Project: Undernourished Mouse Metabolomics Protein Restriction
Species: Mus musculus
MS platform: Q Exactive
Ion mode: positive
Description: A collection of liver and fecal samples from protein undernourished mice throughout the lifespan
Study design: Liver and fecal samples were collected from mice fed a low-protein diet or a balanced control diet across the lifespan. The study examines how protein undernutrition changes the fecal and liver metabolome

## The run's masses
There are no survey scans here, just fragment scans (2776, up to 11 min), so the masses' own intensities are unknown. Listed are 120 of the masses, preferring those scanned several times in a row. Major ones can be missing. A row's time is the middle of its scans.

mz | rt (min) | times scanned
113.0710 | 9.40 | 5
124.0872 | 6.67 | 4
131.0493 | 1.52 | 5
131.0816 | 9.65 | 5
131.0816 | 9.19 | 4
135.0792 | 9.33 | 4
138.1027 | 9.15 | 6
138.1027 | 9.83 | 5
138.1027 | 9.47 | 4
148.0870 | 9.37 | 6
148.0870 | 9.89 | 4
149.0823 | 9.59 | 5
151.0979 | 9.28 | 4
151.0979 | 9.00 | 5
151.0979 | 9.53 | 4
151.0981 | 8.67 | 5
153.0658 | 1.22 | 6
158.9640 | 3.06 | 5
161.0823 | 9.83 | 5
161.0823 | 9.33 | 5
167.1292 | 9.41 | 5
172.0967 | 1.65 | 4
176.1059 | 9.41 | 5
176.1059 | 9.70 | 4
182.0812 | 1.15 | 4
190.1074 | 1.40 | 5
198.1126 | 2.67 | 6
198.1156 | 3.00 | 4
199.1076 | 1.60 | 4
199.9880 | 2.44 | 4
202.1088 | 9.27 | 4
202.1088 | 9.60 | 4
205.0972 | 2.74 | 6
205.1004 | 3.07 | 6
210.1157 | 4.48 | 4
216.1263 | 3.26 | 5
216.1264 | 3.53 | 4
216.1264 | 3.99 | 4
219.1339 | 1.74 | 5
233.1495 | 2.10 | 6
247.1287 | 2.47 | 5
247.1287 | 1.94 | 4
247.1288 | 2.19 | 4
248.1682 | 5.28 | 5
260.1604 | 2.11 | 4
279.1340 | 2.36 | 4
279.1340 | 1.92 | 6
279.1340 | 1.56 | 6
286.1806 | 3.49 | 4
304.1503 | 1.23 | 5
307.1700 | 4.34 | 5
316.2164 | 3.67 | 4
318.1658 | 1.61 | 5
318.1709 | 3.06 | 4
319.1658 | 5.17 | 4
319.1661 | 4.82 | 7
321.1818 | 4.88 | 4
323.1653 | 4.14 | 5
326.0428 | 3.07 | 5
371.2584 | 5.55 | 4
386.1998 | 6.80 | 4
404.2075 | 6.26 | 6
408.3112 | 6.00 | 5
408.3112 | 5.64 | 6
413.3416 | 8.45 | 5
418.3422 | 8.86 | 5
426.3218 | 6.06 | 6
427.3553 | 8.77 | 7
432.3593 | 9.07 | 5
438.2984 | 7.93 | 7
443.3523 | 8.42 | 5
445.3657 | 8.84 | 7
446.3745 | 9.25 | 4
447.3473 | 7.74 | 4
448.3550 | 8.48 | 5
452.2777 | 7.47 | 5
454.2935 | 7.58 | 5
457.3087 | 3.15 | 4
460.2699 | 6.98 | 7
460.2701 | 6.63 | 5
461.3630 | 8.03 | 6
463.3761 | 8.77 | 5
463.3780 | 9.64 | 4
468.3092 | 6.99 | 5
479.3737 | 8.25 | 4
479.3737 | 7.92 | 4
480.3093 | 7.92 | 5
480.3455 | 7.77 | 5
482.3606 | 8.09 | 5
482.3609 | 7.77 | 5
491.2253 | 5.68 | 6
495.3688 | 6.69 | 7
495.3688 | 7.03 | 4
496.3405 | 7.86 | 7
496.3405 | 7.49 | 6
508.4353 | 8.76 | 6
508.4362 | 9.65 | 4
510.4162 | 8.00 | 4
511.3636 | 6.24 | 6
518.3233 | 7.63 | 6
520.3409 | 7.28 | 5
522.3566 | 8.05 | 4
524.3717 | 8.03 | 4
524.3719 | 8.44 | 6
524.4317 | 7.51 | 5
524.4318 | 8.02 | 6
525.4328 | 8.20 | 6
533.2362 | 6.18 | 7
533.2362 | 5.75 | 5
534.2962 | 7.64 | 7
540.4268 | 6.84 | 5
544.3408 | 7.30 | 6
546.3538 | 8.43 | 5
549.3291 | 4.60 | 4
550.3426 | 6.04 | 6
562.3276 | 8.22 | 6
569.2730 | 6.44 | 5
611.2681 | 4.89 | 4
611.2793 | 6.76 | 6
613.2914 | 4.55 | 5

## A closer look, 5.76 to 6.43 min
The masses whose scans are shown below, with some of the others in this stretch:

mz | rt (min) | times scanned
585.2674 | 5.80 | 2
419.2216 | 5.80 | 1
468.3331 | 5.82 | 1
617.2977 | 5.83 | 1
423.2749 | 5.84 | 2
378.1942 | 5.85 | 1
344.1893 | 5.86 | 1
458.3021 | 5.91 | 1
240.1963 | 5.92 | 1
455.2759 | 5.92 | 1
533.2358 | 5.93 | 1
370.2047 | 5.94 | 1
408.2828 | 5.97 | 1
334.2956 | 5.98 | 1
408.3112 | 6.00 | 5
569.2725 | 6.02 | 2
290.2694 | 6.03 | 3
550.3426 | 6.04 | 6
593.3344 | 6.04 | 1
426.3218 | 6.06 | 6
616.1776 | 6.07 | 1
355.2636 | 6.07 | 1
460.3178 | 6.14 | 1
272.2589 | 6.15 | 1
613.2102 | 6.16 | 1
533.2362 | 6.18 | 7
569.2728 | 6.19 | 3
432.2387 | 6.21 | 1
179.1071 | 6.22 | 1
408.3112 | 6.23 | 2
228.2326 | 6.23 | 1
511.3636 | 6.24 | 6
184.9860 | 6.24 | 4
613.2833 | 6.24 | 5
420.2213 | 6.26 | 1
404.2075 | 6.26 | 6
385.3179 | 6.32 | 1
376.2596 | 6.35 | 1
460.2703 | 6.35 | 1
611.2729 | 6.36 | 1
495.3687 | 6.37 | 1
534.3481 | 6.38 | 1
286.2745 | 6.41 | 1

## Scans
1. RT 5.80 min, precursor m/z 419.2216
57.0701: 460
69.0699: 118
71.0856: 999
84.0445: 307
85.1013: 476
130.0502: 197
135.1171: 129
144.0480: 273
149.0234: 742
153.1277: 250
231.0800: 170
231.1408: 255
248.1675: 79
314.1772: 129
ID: Tentative formulas, best first: C19H35N2O6S+ 0.58. If right, neutral C19H34N2O6S, [M+H]+. If C19H35N2O6S+: assigned product ions: 314.1772 C16H28NO3S+, 248.1675 C12H26NO2S+, 231.1408 C12H23O2S+, 231.0800 C9H15N2O3S+, 153.1277 C10H17O+, 149.0234 C8H5O3+, 144.0480 C6H10NOS+, 135.1171 C10H15+, 130.0502 C5H8NO3+, 85.1013 C6H13+, 84.0445 C4H6NO+, 71.0856 C5H11+, 69.0699 C5H9+, 57.0701 C4H9+.

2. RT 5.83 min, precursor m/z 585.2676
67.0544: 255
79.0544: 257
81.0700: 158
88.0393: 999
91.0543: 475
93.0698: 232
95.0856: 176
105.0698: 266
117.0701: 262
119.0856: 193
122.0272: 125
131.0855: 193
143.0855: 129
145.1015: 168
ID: Fragments with one fitting formula: 145.1015 C11H13+, 143.0855 C11H11+, 131.0855 C10H11+, 119.0856 C9H11+, 117.0701 C9H9+, 105.0698 C8H9+, 95.0856 C7H11+, 93.0698 C7H9+, 91.0543 C7H7+, 88.0393 C3H6NO2+, 81.0700 C6H9+, 79.0544 C6H7+, 67.0544 C5H7+. Often a marker: 91.0543 (benzyl or tropylium); isomers are possible. Tentative formulas, best first: C27H41N2O12+ 0.12.

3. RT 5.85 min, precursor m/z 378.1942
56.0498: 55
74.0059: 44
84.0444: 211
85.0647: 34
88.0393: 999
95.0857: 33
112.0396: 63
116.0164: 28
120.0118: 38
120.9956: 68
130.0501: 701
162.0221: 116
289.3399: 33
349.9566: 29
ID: Tentative formulas, best first: C17H32NO6S+ 0.67. If right, neutral C17H31NO6S, [M+H]+. If C17H32NO6S+: fragment formulas: 162.0221 C5H8NO3S+, 130.0501 C5H8NO3+, 120.9956 C3H5O3S+, 112.0396 C5H6NO2+, 88.0393 C3H6NO2+, 84.0444 C4H6NO+, 74.0059 C2H4NS+, 56.0498 C3H6N+.

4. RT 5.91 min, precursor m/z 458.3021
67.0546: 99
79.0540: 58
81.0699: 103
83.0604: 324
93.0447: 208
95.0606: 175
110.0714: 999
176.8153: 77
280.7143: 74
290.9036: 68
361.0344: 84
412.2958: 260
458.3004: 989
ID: Ion C26H40N3O4+, likely [M+H]+ of C26H39N3O4; structure open.
Annotated peaks:
- m/z 67.0546 C5H7+
- m/z 79.0540 C6H7+
- m/z 81.0699 C6H9+
- m/z 83.0604 C4H7N2+
- m/z 93.0447 C5H5N2+
- m/z 95.0606 C5H7N2+
- m/z 110.0714 C5H8N3+
- m/z 412.2958 C25H38N3O2+
- m/z 458.3004 precursor

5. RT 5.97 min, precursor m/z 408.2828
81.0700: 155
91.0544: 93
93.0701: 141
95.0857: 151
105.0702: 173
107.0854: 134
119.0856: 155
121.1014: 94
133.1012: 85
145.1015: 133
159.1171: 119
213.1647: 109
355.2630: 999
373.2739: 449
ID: Best ion formula, uncertain: C24H39O5+. The selected precursor is its M+1 isotope peak.

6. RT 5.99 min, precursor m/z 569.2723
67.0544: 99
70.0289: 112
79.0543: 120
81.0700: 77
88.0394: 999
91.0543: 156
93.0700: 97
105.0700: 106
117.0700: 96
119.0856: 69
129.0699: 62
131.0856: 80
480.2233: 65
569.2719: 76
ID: Ion C28H45N2O6S2+, likely [M+H]+ of C28H44N2O6S2; structure open.
Annotated peaks:
- m/z 67.0544 C5H7+
- m/z 70.0289 C3H4NO+
- m/z 79.0543 C6H7+
- m/z 81.0700 C6H9+
- m/z 88.0394 C3H6NO2+
- m/z 91.0543 C7H7+
- m/z 93.0700 C7H9+
- m/z 105.0700 C8H9+
- m/z 117.0700 C9H9+
- m/z 119.0856 C9H11+
- m/z 129.0699 C10H9+
- m/z 131.0856 C10H11+
- m/z 480.2233 C25H38NO4S2+
- m/z 569.2719 precursor

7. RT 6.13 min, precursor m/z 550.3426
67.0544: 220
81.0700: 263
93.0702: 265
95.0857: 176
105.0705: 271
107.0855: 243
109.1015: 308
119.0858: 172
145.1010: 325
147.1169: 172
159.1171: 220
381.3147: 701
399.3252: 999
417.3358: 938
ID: Composition C27H52NO8S+; not identified further. Class: Steroids and steroid derivatives.
Annotated peaks:
- m/z 67.0544 C5H7+
- m/z 81.0700 C6H9+
- m/z 93.0702 C7H9+
- m/z 95.0857 C7H11+
- m/z 105.0705 C8H9+
- m/z 107.0855 C8H11+
- m/z 109.1015 C8H13+
- m/z 119.0858 C9H11+
- m/z 145.1010 C11H13+
- m/z 147.1169 C11H15+
- m/z 159.1171 C12H15+

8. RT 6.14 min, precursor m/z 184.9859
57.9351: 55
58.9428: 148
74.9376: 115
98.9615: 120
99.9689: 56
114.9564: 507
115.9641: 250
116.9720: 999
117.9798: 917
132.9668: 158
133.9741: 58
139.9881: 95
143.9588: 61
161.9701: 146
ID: Likely inorganic or metal-containing ion.

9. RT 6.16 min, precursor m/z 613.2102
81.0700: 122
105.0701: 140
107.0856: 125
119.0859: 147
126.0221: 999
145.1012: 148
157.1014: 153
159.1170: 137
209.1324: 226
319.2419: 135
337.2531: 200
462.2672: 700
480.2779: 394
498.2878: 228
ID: Fragments with one fitting formula: 159.1170 C12H15+, 157.1014 C12H13+, 145.1012 C11H13+, 119.0859 C9H11+, 107.0856 C8H11+, 105.0701 C8H9+, 81.0700 C6H9+.

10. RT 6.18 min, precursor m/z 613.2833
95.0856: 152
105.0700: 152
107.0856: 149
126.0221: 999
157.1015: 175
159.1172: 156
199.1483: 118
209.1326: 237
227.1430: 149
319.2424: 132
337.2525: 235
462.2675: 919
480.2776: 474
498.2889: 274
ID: Tentatively 3-Sulfocholyltaurine, CC(CCC(=O)NCCS(=O)(=O)O)C1CCC2C3C(O)CC4CC(OS(=O)(=O)O)CCC4(C)C3CC(O)C12C or a related isomer (C26H45NO10S2, [M+NH4]+). Class: Steroids and steroid derivatives.
Ranked candidates for C26H45NO10S2 [M+NH4]+:
- 3-Sulfocholyltaurine, CC(CCC(=O)NCCS(=O)(=O)O)C1CCC2C3C(O)CC4CC(OS(=O)(=O)O)CCC4(C)C3CC(O)C12C 0.26
- CC(CCC(=O)NCCS(=O)(=O)O)C1CCC2C3C(OS(=O)(=O)O)CC4CC(O)CCC4(C)C3CC(O)C12C 0.16
- other 0.58
Annotated peaks:
- m/z 95.0856 C7H11+
- m/z 105.0700 C8H9+
- m/z 107.0856 C8H11+
- m/z 126.0221 C2H8NO3S+
- m/z 157.1015 C12H13+
- m/z 159.1172 C12H15+
- m/z 199.1483 C15H19+
- m/z 227.1430 C16H19O+

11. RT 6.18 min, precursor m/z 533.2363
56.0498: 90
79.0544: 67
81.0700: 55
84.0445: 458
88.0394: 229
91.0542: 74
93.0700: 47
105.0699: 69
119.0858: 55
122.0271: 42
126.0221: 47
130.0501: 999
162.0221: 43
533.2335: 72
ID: Fragments with one fitting formula: 130.0501 C5H8NO3+, 119.0858 C9H11+, 105.0699 C8H9+, 91.0542 C7H7+, 88.0394 C3H6NO2+, 84.0445 C4H6NO+, 81.0700 C6H9+, 79.0544 C6H7+, 56.0498 C3H6N+. Often a marker: 84.0445 (glutamate or glutamine fragment); isomers are possible.

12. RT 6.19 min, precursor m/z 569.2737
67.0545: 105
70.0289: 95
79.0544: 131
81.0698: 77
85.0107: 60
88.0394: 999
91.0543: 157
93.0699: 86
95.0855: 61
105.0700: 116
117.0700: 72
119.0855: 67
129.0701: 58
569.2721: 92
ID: Ion C28H45N2O6S2+, likely [M+H]+ of C28H44N2O6S2; structure open.
Annotated peaks:
- m/z 67.0545 C5H7+
- m/z 70.0289 C3H4NO+
- m/z 79.0544 C6H7+
- m/z 81.0698 C6H9+
- m/z 85.0107 C4H5S+
- m/z 88.0394 C3H6NO2+
- m/z 91.0543 C7H7+
- m/z 93.0699 C7H9+
- m/z 95.0855 C7H11+
- m/z 105.0700 C8H9+
- m/z 117.0700 C9H9+
- m/z 119.0855 C9H11+
- m/z 129.0701 C10H9+
- m/z 569.2721 precursor

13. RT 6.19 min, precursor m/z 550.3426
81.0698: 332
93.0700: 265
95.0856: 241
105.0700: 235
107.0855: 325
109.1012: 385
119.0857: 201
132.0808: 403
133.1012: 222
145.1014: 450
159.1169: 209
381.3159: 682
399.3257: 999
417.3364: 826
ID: Composition C27H52NO8S+; not identified further. Class: Steroids and steroid derivatives.
Annotated peaks:
- m/z 81.0698 C6H9+
- m/z 93.0700 C7H9+
- m/z 95.0856 C7H11+
- m/z 105.0700 C8H9+
- m/z 107.0855 C8H11+
- m/z 109.1012 C8H13+
- m/z 119.0857 C9H11+
- m/z 133.1012 C10H13+
- m/z 145.1014 C11H13+
- m/z 159.1169 C12H15+

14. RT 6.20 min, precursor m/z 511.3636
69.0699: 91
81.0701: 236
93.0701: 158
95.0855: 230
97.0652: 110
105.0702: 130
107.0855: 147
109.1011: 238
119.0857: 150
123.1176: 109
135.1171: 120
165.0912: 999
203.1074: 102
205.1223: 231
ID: Best ion formula, uncertain: C29H51O7+. This scan alone may not settle the call.
Annotated peaks:
- m/z 69.0699 C5H9+
- m/z 81.0701 C6H9+
- m/z 93.0701 C7H9+
- m/z 95.0855 C7H11+
- m/z 97.0652 C6H9O+
- m/z 105.0702 C8H9+
- m/z 107.0855 C8H11+
- m/z 109.1011 C8H13+
- m/z 119.0857 C9H11+
- m/z 123.1176 C9H15+
- m/z 135.1171 C10H15+
- m/z 165.0912 C10H13O2+
- m/z 203.1074 C13H15O2+
- m/z 205.1223 C13H17O2+

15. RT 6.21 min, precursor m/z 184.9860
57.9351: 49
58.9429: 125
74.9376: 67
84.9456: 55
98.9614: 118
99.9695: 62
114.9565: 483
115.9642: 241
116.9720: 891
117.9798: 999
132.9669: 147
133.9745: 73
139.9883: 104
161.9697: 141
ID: Likely inorganic or metal-containing ion.

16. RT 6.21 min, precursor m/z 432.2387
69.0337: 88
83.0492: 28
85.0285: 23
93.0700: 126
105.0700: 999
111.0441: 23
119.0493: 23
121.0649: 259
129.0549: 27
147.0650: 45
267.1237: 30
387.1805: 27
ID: Best ion formula, uncertain: C24H34NO6+.
Annotated peaks:
- m/z 69.0337 C4H5O+
- m/z 93.0700 C7H9+
- m/z 105.0700 C8H9+
- m/z 121.0649 C8H9O+
- m/z 147.0650 C6H11O4+

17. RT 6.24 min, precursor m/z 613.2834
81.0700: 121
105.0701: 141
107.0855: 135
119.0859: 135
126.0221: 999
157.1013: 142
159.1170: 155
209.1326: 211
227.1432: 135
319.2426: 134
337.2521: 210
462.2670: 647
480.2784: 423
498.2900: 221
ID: Tentatively 3-Sulfocholyltaurine, CC(CCC(=O)NCCS(=O)(=O)O)C1CCC2C3C(O)CC4CC(OS(=O)(=O)O)CCC4(C)C3CC(O)C12C or a related isomer (C26H45NO10S2, [M+NH4]+). Class: Steroids and steroid derivatives.
Ranked candidates for C26H45NO10S2 [M+NH4]+:
- 3-Sulfocholyltaurine, CC(CCC(=O)NCCS(=O)(=O)O)C1CCC2C3C(O)CC4CC(OS(=O)(=O)O)CCC4(C)C3CC(O)C12C 0.26
- CC(CCC(=O)NCCS(=O)(=O)O)C1CCC2C3C(OS(=O)(=O)O)CC4CC(O)CCC4(C)C3CC(O)C12C 0.16
- other 0.58
Annotated peaks:
- m/z 81.0700 C6H9+
- m/z 105.0701 C8H9+
- m/z 107.0855 C8H11+
- m/z 119.0859 C9H11+
- m/z 126.0221 C2H8NO3S+
- m/z 157.1013 C12H13+
- m/z 159.1170 C12H15+
- m/z 227.1432 C16H19O+
- m/z 480.2784 C22H42NO10+
- m/z 498.2900 C23H48NO6S2+

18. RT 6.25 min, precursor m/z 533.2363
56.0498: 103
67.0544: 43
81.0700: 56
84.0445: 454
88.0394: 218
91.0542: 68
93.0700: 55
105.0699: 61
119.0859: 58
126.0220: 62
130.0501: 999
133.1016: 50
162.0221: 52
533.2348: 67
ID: Fragments with one fitting formula: 130.0501 C5H8NO3+, 119.0859 C9H11+, 105.0699 C8H9+, 93.0700 C7H9+, 91.0542 C7H7+, 88.0394 C3H6NO2+, 84.0445 C4H6NO+, 81.0700 C6H9+, 56.0498 C3H6N+. Often a marker: 84.0445 (glutamate or glutamine fragment); isomers are possible.

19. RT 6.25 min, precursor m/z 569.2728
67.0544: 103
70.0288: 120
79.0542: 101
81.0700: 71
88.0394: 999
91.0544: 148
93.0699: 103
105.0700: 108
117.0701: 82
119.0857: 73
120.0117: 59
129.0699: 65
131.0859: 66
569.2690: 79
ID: Ion C28H45N2O6S2+, likely [M+H]+ of C28H44N2O6S2; structure open.
Annotated peaks:
- m/z 67.0544 C5H7+
- m/z 70.0288 C3H4NO+
- m/z 79.0542 C6H7+
- m/z 81.0700 C6H9+
- m/z 88.0394 C3H6NO2+
- m/z 91.0544 C7H7+
- m/z 93.0699 C7H9+
- m/z 105.0700 C8H9+
- m/z 117.0701 C9H9+
- m/z 119.0857 C9H11+
- m/z 120.0117 C3H6NO2S+
- m/z 129.0699 C10H9+
- m/z 131.0859 C10H11+
- m/z 569.2690 precursor

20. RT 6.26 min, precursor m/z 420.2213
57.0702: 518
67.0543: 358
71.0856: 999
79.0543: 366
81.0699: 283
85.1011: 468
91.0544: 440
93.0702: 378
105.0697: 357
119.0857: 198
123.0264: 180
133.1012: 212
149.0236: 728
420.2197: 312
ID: Tentative formulas, best first: C23H34NO4S+ 0.73. If right, neutral C23H33NO4S, [M+H]+. If C23H34NO4S+: fragment formulas: 149.0236 C8H5O3+, 133.1012 C10H13+, 123.0264 C7H7S+, 119.0857 C9H11+, 105.0697 C8H9+, 93.0702 C7H9+, 91.0544 C7H7+, 85.1011 C6H13+, 81.0699 C6H9+, 79.0543 C6H7+, 71.0856 C5H11+, 67.0543 C5H7+, 57.0702 C4H9+.

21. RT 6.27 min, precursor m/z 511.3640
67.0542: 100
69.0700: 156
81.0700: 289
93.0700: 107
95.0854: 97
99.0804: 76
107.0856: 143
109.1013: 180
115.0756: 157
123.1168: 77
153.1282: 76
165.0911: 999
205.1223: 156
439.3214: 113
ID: Ion C29H51O7+, likely [M+H]+ of C29H50O7; structure open.
Ranked candidates for C29H50O7 [M+H]+:
- CC1=C(C)C(=O)C(CCC(C)(O)CCCC(C)(O)CCCC(C)(O)CCC(O)C(C)(C)O)=C(C)C1=O (in silico) 0.12
- other 0.88
Annotated peaks:
- m/z 67.0542 C5H7+
- m/z 69.0700 C5H9+
- m/z 81.0700 C6H9+
- m/z 93.0700 C7H9+
- m/z 95.0854 C7H11+
- m/z 99.0804 C6H11O+
- m/z 107.0856 C8H11+
- m/z 109.1013 C8H13+
- m/z 115.0756 C6H11O2+
- m/z 123.1168 C9H15+
- m/z 153.1282 C10H17O+
- m/z 165.0911 C10H13O2+
- m/z 205.1223 C13H17O2+
- m/z 439.3214 C29H43O3+

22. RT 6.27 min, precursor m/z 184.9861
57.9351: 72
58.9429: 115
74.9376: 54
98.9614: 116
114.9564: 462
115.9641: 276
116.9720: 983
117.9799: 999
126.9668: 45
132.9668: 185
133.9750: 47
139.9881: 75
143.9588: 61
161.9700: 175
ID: Likely inorganic or metal-containing ion.

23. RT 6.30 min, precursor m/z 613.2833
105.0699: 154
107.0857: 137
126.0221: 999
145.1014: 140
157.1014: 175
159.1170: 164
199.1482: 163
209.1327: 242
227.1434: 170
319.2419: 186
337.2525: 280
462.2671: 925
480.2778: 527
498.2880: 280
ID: Tentatively 3-Sulfocholyltaurine, CC(CCC(=O)NCCS(=O)(=O)O)C1CCC2C3C(O)CC4CC(OS(=O)(=O)O)CCC4(C)C3CC(O)C12C or a related isomer (C26H45NO10S2, [M+NH4]+). Class: Steroids and steroid derivatives.
Ranked candidates for C26H45NO10S2 [M+NH4]+:
- 3-Sulfocholyltaurine, CC(CCC(=O)NCCS(=O)(=O)O)C1CCC2C3C(O)CC4CC(OS(=O)(=O)O)CCC4(C)C3CC(O)C12C 0.26
- CC(CCC(=O)NCCS(=O)(=O)O)C1CCC2C3C(OS(=O)(=O)O)CC4CC(O)CCC4(C)C3CC(O)C12C 0.16
- other 0.58
Annotated peaks:
- m/z 105.0699 C8H9+
- m/z 107.0857 C8H11+
- m/z 126.0221 C2H8NO3S+
- m/z 145.1014 C11H13+
- m/z 157.1014 C12H13+
- m/z 159.1170 C12H15+
- m/z 199.1482 C15H19+
- m/z 227.1434 C16H19O+

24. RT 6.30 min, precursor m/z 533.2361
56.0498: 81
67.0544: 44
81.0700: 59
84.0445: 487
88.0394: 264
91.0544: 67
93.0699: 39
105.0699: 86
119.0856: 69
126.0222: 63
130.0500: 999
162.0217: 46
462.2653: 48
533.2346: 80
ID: Fragments with one fitting formula: 130.0500 C5H8NO3+, 119.0856 C9H11+, 105.0699 C8H9+, 91.0544 C7H7+, 88.0394 C3H6NO2+, 84.0445 C4H6NO+, 81.0700 C6H9+, 56.0498 C3H6N+. Often a marker: 84.0445 (glutamate or glutamine fragment); isomers are possible.

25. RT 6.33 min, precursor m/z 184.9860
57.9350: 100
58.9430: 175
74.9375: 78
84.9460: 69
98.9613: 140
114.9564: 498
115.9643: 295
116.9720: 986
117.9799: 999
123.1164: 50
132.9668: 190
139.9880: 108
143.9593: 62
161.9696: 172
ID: Likely inorganic or metal-containing ion.

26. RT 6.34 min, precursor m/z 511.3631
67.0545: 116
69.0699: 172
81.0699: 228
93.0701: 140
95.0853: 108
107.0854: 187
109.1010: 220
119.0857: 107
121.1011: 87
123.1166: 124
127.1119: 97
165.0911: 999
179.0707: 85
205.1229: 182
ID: Ion C29H51O7+, likely [M+H]+ of C29H50O7; structure open.
Annotated peaks:
- m/z 67.0545 C5H7+
- m/z 69.0699 C5H9+
- m/z 81.0699 C6H9+
- m/z 93.0701 C7H9+
- m/z 95.0853 C7H11+
- m/z 107.0854 C8H11+
- m/z 109.1010 C8H13+
- m/z 119.0857 C9H11+
- m/z 121.1011 C9H13+
- m/z 123.1166 C9H15+
- m/z 127.1119 C8H15O+
- m/z 165.0911 C10H13O2+
- m/z 179.0707 C10H11O3+
- m/z 205.1229 C13H17O2+

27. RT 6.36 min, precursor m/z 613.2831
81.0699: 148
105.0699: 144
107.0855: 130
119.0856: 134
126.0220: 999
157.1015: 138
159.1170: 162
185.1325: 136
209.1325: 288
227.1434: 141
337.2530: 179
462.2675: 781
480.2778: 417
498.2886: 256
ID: Tentatively 3-Sulfocholyltaurine, CC(CCC(=O)NCCS(=O)(=O)O)C1CCC2C3C(O)CC4CC(OS(=O)(=O)O)CCC4(C)C3CC(O)C12C or a related isomer (C26H45NO10S2, [M+NH4]+). Class: Steroids and steroid derivatives.
Ranked candidates for C26H45NO10S2 [M+NH4]+:
- 3-Sulfocholyltaurine, CC(CCC(=O)NCCS(=O)(=O)O)C1CCC2C3C(O)CC4CC(OS(=O)(=O)O)CCC4(C)C3CC(O)C12C 0.26
- CC(CCC(=O)NCCS(=O)(=O)O)C1CCC2C3C(OS(=O)(=O)O)CC4CC(O)CCC4(C)C3CC(O)C12C 0.16
- other 0.58
Annotated peaks:
- m/z 81.0699 C6H9+
- m/z 105.0699 C8H9+
- m/z 107.0855 C8H11+
- m/z 119.0856 C9H11+
- m/z 126.0220 C2H8NO3S+
- m/z 157.1015 C12H13+
- m/z 159.1170 C12H15+
- m/z 185.1325 C14H17+
- m/z 227.1434 C16H19O+

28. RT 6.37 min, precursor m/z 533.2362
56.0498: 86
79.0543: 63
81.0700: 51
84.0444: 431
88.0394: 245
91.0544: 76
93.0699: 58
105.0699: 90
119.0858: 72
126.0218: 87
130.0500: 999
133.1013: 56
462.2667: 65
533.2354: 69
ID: Fragments with one fitting formula: 133.1013 C10H13+, 130.0500 C5H8NO3+, 119.0858 C9H11+, 105.0699 C8H9+, 93.0699 C7H9+, 91.0544 C7H7+, 88.0394 C3H6NO2+, 84.0444 C4H6NO+, 81.0700 C6H9+, 79.0543 C6H7+, 56.0498 C3H6N+. Often a marker: 84.0444 (glutamate or glutamine fragment); isomers are possible. Tentative formulas, best first: C23H37N2O12+ 0.11.

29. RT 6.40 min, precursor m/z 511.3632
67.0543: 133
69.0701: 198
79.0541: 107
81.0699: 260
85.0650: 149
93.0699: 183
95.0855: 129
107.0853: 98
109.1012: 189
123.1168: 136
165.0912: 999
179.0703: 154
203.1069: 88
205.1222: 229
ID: Ion C29H51O7+, likely [M+H]+ of C29H50O7; structure open.
Annotated peaks:
- m/z 67.0543 C5H7+
- m/z 69.0701 C5H9+
- m/z 79.0541 C6H7+
- m/z 81.0699 C6H9+
- m/z 85.0650 C5H9O+
- m/z 93.0699 C7H9+
- m/z 95.0855 C7H11+
- m/z 107.0853 C8H11+
- m/z 109.1012 C8H13+
- m/z 123.1168 C9H15+
- m/z 165.0912 C10H13O2+
- m/z 179.0703 C10H11O3+
- m/z 203.1069 C13H15O2+
- m/z 205.1222 C13H17O2+

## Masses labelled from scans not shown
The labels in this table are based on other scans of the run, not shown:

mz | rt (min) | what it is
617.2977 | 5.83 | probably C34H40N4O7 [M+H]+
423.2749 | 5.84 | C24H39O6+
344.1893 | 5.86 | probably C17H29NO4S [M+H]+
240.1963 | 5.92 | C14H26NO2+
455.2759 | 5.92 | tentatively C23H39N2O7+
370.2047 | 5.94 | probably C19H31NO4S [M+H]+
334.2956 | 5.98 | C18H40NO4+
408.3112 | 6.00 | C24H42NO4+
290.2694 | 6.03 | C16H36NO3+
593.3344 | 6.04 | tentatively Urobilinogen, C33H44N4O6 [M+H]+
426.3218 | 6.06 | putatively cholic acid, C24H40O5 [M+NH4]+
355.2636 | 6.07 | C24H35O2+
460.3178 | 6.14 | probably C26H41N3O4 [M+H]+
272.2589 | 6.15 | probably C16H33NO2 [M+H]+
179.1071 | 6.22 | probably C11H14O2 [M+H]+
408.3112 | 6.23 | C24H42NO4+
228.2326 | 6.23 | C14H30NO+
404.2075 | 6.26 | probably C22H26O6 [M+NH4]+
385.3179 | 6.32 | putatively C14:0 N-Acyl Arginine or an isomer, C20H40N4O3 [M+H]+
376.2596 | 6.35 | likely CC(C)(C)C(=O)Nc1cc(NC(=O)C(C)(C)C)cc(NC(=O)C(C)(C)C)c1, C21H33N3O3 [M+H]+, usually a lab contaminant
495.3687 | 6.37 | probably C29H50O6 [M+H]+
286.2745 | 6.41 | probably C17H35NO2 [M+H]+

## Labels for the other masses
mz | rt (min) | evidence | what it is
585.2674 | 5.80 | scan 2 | no label
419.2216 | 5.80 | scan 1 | no label
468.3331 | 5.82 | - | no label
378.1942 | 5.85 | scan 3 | no label
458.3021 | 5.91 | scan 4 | probably C26H39N3O4 [M+H]+
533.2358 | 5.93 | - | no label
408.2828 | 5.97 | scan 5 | perhaps an isotope peak of C24H39O5+
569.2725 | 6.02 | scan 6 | probably C28H44N2O6S2 [M+H]+
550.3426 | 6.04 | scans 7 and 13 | C27H52NO8S+
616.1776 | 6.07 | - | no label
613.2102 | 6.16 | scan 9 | no label
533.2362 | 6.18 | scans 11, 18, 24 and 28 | no label
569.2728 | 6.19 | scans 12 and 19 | probably C28H44N2O6S2 [M+H]+
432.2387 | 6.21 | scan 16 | tentatively C24H34NO6+
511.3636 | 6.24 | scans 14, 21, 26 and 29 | probably C29H50O7 [M+H]+
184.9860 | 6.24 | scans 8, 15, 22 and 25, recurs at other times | probably an inorganic or metal-containing ion (perhaps background, or a peak's tail)
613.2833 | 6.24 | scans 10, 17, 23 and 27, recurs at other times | tentatively 3-Sulfocholyltaurine or an isomer, C26H45NO10S2 [M+NH4]+ (perhaps background, or a peak's tail)
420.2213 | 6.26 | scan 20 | no label
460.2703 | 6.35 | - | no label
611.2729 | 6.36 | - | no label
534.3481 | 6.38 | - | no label